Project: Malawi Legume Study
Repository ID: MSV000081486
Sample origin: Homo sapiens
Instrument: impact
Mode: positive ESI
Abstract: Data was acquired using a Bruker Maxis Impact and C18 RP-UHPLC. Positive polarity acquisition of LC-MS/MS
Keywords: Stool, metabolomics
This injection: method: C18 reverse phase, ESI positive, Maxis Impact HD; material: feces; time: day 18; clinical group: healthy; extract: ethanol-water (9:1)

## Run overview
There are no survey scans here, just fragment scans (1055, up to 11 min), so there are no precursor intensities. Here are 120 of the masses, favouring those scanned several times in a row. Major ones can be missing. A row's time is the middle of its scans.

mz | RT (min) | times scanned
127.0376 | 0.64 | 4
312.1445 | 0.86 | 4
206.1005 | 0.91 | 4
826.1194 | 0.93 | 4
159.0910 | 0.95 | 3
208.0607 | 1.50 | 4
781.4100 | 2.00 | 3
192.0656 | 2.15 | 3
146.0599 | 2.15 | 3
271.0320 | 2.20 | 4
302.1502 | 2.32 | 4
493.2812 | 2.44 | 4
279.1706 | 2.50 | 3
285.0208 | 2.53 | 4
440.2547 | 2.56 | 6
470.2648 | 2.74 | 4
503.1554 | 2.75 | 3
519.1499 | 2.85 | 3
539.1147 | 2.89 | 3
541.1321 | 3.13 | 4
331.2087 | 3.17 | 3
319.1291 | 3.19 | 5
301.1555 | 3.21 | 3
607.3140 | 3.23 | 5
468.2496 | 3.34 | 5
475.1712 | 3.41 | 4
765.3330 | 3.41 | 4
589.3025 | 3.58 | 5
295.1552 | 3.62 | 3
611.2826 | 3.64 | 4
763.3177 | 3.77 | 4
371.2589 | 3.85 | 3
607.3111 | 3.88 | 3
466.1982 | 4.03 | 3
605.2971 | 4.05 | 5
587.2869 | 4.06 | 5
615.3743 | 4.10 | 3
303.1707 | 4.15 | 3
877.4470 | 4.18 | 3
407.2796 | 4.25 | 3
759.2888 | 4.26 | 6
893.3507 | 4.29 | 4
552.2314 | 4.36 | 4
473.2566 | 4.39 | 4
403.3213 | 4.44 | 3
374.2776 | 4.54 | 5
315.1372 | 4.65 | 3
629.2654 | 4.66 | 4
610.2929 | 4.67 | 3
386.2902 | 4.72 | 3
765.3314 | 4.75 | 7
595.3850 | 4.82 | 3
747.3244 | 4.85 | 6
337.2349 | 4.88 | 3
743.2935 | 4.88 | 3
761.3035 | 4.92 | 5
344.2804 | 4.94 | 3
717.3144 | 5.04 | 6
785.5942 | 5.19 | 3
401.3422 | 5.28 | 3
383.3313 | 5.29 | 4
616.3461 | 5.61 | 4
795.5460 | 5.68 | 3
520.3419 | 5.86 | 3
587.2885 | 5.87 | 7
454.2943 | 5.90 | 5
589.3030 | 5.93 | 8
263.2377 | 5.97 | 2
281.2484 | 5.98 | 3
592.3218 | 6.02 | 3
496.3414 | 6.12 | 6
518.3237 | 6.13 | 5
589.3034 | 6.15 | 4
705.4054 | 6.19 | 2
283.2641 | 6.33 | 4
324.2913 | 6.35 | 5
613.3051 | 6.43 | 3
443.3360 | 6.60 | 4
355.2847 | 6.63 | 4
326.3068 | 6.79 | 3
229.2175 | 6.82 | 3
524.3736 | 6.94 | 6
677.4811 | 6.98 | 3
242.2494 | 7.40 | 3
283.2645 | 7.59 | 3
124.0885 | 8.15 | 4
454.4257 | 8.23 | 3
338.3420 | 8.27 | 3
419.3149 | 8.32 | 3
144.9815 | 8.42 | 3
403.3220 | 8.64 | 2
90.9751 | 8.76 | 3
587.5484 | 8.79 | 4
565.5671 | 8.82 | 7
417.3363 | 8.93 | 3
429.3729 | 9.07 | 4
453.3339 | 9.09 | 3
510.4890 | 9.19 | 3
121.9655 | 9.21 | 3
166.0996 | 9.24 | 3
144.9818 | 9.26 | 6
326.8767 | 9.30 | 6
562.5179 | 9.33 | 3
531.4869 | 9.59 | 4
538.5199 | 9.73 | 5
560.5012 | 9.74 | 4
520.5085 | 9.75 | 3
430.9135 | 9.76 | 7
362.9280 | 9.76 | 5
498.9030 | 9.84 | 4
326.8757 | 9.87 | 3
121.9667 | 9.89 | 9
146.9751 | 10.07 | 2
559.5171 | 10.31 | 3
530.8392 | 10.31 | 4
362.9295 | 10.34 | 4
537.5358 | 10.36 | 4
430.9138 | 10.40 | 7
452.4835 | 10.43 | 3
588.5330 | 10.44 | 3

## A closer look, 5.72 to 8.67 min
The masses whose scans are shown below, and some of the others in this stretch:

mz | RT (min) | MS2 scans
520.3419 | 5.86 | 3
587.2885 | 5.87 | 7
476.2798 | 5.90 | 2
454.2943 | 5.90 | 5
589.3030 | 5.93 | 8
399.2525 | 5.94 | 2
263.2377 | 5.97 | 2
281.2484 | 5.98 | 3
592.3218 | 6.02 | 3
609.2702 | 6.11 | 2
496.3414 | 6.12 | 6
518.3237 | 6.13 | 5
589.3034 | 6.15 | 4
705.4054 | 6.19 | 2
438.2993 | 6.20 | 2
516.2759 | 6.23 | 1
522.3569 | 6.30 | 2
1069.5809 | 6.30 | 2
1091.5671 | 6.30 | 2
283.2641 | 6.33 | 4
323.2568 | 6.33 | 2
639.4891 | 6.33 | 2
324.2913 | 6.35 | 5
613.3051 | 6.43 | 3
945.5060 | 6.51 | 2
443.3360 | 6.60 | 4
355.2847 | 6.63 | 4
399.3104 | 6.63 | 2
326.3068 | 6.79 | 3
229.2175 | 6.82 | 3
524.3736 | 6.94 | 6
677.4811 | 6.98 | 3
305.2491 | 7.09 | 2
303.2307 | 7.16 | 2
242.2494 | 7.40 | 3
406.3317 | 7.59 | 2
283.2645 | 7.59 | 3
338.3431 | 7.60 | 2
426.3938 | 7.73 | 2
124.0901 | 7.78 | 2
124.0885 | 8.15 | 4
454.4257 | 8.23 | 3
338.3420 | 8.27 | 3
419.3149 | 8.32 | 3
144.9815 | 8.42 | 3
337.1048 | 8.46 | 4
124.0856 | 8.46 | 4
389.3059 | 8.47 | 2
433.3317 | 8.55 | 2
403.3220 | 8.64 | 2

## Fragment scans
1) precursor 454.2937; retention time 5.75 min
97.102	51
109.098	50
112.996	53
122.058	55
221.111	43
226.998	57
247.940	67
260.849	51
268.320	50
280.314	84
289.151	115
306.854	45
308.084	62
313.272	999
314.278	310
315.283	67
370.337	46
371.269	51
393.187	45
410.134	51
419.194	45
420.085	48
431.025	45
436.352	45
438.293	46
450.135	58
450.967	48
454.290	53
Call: Lipid: LPE 16:0 (C21H44NO7P, [M+H]+). Branching and the place of the chain on the backbone are not determined.
Assigned peaks:
  454.290 = precursor
  313.272 = C19H37O3+
  97.102 = C7H13+

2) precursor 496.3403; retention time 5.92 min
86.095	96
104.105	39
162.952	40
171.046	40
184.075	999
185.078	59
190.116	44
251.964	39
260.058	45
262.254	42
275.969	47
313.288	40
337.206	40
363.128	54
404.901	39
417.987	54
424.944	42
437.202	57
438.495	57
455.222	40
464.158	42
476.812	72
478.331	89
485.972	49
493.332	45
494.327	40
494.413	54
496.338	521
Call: Ion formula C24H51NO7P+; adduct and structure open. Class: Glycerophospholipids.
Assigned peaks:
  496.338 = precursor
  478.331 = C24H49NO6P+
  313.288 = C23H37+
  262.254 = C18H32N+
  184.075 = C12H10NO+

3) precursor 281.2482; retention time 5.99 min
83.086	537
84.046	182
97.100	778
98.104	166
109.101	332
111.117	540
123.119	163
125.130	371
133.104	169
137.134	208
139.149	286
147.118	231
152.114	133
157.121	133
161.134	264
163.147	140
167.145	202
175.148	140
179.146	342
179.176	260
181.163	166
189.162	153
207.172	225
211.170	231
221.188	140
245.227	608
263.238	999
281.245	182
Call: Ion formula C18H33O2+; adduct and structure open. Class: Fatty Acyls.
Assigned peaks:
  281.245 = precursor
  263.238 = C18H31O+
  245.227 = C18H29+
  211.170 = C13H23O2+
  163.147 = C12H19+
  139.149 = C10H19+
  137.134 = C10H17+
  111.117 = C8H15+
  109.101 = C8H13+
  97.100 = C7H13+
  83.086 = C6H11+

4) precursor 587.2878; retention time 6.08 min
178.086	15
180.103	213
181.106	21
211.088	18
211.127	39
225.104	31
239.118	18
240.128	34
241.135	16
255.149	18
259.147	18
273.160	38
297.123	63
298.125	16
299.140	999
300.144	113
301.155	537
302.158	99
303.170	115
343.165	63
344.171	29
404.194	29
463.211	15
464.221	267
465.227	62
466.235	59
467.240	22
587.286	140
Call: Ion C33H39N4O6+, likely [M+H]+ of C33H38N4O6; structure open. Class: Tetrapyrroles and derivatives.
Assigned peaks:
  587.286 = precursor
  343.165 = C19H23N2O4+
  303.170 = C17H23N2O3+
  301.155 = C17H21N2O3+
  299.140 = C17H19N2O3+
  297.123 = C17H17N2O3+
  180.103 = C10H14NO2+
Possible structures for C33H38N4O6 [M+H]+ (probability):
  C=CC1=C(C)C(=Cc2[nH]c(Cc3[nH]c(CC4NC(=O)C(C)=C4C=C)c(C)c3CCC(=O)O)c(CCC(=O)O)c2C)NC1=O: 0.44
  none of these: 0.56

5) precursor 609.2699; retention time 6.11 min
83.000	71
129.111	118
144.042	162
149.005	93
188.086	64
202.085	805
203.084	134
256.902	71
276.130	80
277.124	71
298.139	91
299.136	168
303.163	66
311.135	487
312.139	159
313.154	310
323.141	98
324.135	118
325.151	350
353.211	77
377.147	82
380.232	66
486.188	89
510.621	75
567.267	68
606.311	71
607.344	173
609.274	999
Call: Tentative composition C33H38N4NaO6+. Another ion of the same compound would help confirm this.
Assigned peaks:
  609.274 = precursor
  277.124 = C19H17O2+
  202.085 = C10H13NNaO2+
  144.042 = C7H7NNaO+

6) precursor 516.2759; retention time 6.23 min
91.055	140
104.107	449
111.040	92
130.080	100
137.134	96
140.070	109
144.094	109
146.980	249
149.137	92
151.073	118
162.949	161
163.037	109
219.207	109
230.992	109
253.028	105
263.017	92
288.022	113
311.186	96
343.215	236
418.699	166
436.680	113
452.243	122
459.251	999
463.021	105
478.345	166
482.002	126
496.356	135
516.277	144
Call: Small ions: 104.107 C5H14NO+, 91.055 C7H7+.

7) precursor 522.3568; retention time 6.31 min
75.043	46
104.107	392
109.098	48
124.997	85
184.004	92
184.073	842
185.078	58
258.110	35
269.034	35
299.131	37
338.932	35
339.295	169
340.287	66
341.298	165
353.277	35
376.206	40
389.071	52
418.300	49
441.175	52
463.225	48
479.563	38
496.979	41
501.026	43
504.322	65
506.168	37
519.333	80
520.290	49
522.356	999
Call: Lipid: LPC 18:1 (C26H52NO7P, [M+H]+).
Assigned peaks:
  522.356 = precursor
  340.287 = C20H38NO3+
  258.110 = C8H21NO6P+
  184.073 = C5H15NO4P+
  104.107 = C5H14NO+
  75.043 = C3H7O2+

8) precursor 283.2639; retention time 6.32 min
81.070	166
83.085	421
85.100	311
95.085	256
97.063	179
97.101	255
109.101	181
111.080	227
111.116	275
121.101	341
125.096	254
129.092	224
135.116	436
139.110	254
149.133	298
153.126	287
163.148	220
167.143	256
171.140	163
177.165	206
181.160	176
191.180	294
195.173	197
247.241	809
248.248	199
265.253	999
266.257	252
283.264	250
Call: Ion formula C18H35O2+; adduct and structure open.
Assigned peaks:
  283.264 = precursor
  265.253 = C18H33O+
  247.241 = C18H31+
  195.173 = C13H23O+
  167.143 = C11H19O+
  149.133 = C11H17+
  135.116 = C10H15+
  129.092 = C7H13O2+
  125.096 = C8H13O+
  121.101 = C9H13+
  111.116 = C8H15+
  111.080 = C7H11O+
  109.101 = C8H13+
  97.101 = C7H13+
  95.085 = C7H11+
  85.100 = C6H13+
  83.085 = C6H11+
  81.070 = C6H9+

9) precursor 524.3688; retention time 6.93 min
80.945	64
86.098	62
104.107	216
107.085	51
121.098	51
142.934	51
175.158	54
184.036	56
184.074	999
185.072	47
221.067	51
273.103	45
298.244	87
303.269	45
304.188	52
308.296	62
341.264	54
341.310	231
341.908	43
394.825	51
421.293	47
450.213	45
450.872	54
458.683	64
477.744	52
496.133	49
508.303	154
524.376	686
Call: Fragments are those of a lysophosphatidylcholine. Mass fits LPC 18:0, C26H54NO7P, as [M+H]+. The spectrum gives chain length, not branching or attachment site.
Assigned peaks:
  524.376 = precursor
  308.296 = C20H38NO+
  184.074 = C5H15NO4P+
  184.036 = C4H11NO5P+
  107.085 = C8H11+
  104.107 = C5H14NO+

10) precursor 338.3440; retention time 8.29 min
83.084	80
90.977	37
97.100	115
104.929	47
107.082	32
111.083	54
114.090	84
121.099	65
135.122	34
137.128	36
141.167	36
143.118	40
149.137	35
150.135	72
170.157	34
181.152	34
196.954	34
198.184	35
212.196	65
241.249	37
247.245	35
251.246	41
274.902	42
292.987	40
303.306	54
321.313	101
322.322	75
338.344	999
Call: Tentative composition C22H44NO+.

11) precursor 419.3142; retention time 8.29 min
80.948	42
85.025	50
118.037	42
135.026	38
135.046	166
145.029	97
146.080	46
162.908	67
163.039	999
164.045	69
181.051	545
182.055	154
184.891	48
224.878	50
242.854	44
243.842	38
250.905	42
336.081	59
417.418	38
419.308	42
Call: [M+H]+ of C26H42O4; a weak lead is heptadecyl 3-(3,4-dihydroxyphenyl)prop-2-enoate, CCCCCCCCCCCCCCCCCOC(=O)C=Cc1ccc(O)c(O)c1 or something close to it.
Assigned peaks:
  181.051 = C9H9O4+
  163.039 = C9H7O3+
  145.029 = C9H5O2+

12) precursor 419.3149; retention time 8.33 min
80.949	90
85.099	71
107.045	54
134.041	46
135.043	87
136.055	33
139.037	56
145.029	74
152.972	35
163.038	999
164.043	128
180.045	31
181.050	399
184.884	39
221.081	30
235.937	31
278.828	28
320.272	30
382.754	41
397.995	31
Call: [M+H]+ of C26H42O4; a weak lead is heptadecyl 3-(3,4-dihydroxyphenyl)prop-2-enoate, CCCCCCCCCCCCCCCCCOC(=O)C=Cc1ccc(O)c(O)c1 or something close to it. A better scan would help confirm this.
Assigned peaks:
  181.050 = C9H9O4+
  163.038 = C9H7O3+
  145.029 = C9H5O2+
  135.043 = C8H7O2+

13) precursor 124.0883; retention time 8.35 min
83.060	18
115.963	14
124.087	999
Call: Tentative composition C6H10N3+.
Assigned peaks:
  124.087 = precursor
  83.060 = C4H7N2+

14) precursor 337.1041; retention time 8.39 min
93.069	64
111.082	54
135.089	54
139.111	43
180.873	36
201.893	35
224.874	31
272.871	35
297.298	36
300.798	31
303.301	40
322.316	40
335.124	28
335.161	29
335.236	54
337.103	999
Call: Tentative composition C18H18NaO5+. A better scan would help confirm this.

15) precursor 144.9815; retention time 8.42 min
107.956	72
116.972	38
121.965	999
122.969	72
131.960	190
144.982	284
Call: Likely inorganic or metal-containing ion.

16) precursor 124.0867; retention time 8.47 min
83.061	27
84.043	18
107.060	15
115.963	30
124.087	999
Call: Ion formula C6H10N3+; adduct and structure open.

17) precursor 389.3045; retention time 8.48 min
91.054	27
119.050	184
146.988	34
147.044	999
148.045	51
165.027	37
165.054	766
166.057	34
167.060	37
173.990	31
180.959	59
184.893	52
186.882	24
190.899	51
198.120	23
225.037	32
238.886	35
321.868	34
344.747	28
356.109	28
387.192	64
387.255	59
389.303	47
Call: [M+H]+ of C25H40O3; a weak lead is Hexadecyl 3-(4-hydroxyphenyl)prop-2-enoate, CCCCCCCCCCCCCCCCOC(=O)C=Cc1ccc(O)cc1 or something close to it. Class: Cinnamic acids and derivatives.
Assigned peaks:
  389.303 = precursor
  165.054 = C9H9O3+
  147.044 = C9H7O2+
  119.050 = C8H7O+

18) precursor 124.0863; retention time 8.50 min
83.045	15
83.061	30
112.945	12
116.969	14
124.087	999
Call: Tentative composition C6H10N3+. A better scan would help confirm this.

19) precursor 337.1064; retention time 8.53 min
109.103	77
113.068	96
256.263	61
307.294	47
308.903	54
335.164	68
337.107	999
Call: Tentative composition C18H18NaO5+. A better scan would help confirm this.

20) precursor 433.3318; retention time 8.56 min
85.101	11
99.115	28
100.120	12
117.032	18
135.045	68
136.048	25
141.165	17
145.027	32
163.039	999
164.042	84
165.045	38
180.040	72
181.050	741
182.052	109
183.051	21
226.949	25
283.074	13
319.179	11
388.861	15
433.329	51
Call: Ion C27H45O4+, likely [M+H]+ of C27H44O4; structure open. Class: Cinnamic acids and derivatives.
Assigned peaks:
  433.329 = precursor
  181.050 = C9H9O4+
  163.039 = C9H7O3+
  135.045 = C8H7O2+
Possible structures for C27H44O4 [M+H]+ (probability):
  octadecyl (E)-3-(3,4-dihydroxyphenyl)prop-2-enoate, CCCCCCCCCCCCCCCCCCOC(=O)C=Cc1ccc(O)c(O)c1: 0.48
  none of these: 0.52

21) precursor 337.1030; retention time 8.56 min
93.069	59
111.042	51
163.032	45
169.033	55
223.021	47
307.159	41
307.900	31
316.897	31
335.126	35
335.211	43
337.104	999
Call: Tentative composition C18H18NaO5+. A better scan would help confirm this.

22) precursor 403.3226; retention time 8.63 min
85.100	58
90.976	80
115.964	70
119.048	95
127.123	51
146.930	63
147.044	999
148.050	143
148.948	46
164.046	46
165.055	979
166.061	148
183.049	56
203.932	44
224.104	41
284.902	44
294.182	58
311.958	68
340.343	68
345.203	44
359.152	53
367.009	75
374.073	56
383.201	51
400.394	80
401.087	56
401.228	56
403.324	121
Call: Tentative composition C26H43O3+. A better scan would help confirm this.
Assigned peaks:
  403.324 = precursor
  165.055 = C9H9O3+
  147.044 = C9H7O2+

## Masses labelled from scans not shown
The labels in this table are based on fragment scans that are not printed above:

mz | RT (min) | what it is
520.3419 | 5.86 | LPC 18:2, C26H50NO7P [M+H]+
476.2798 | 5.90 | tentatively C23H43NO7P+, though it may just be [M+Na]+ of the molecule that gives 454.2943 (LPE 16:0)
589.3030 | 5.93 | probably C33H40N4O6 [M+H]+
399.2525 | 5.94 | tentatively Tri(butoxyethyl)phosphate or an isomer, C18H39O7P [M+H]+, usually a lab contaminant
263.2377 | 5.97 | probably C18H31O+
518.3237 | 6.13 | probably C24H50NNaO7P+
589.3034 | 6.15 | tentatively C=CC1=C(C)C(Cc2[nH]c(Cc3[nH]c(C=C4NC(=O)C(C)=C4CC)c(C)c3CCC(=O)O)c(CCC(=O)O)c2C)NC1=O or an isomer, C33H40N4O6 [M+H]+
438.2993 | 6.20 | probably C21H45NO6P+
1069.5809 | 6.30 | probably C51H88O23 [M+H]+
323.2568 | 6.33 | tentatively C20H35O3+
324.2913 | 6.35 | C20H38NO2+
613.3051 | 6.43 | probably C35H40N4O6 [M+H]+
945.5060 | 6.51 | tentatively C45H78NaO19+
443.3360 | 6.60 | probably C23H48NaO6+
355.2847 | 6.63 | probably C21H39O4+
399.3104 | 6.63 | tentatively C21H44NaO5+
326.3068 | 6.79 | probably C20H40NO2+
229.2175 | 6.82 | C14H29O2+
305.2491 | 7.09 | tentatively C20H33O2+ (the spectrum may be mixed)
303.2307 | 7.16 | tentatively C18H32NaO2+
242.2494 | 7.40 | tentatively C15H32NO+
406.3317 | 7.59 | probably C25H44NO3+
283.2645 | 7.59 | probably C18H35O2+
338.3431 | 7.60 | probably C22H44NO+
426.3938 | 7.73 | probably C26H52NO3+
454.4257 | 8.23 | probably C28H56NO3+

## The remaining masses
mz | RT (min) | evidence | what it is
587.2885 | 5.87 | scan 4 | probably C33H38N4O6 [M+H]+
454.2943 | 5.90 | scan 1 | LPE 16:0, C21H44NO7P [M+H]+
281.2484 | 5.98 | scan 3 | C18H33O2+
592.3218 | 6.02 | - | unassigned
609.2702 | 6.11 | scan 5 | tentatively C33H38N4NaO6+
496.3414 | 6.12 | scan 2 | C24H51NO7P+
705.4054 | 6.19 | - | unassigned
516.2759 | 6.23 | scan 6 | unassigned
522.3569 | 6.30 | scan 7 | LPC 18:1, C26H52NO7P [M+H]+
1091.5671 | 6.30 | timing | probably [M+Na]+ of the molecule that gives 1069.5809 (C51H88O23)
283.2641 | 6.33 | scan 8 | C18H35O2+
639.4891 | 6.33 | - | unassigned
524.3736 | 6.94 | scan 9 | LPC 18:0, C26H54NO7P [M+H]+
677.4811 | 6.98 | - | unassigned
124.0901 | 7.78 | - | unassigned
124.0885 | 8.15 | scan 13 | tentatively C6H10N3+
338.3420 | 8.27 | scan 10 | tentatively C22H44NO+
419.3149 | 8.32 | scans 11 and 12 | tentatively heptadecyl 3-(3,4-dihydroxyphenyl)prop-2-enoate or an isomer, C26H42O4 [M+H]+
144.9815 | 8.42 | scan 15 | probably an inorganic or metal-containing ion
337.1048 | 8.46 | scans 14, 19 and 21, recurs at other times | tentatively C18H18NaO5+ (perhaps background, or a peak's tail)
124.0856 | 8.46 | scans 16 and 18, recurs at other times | probably C6H10N3+ (perhaps background, or a peak's tail)
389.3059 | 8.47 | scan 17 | tentatively Hexadecyl 3-(4-hydroxyphenyl)prop-2-enoate or an isomer, C25H40O3 [M+H]+
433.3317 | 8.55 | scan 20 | probably C27H44O4 [M+H]+
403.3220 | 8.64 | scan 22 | tentatively C26H43O3+

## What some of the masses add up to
- At 6.30 min, 2 masses probably come from one molecule, C51H88O23: 1069.5809 [M+H]+ and 1091.5671 [M+Na]+.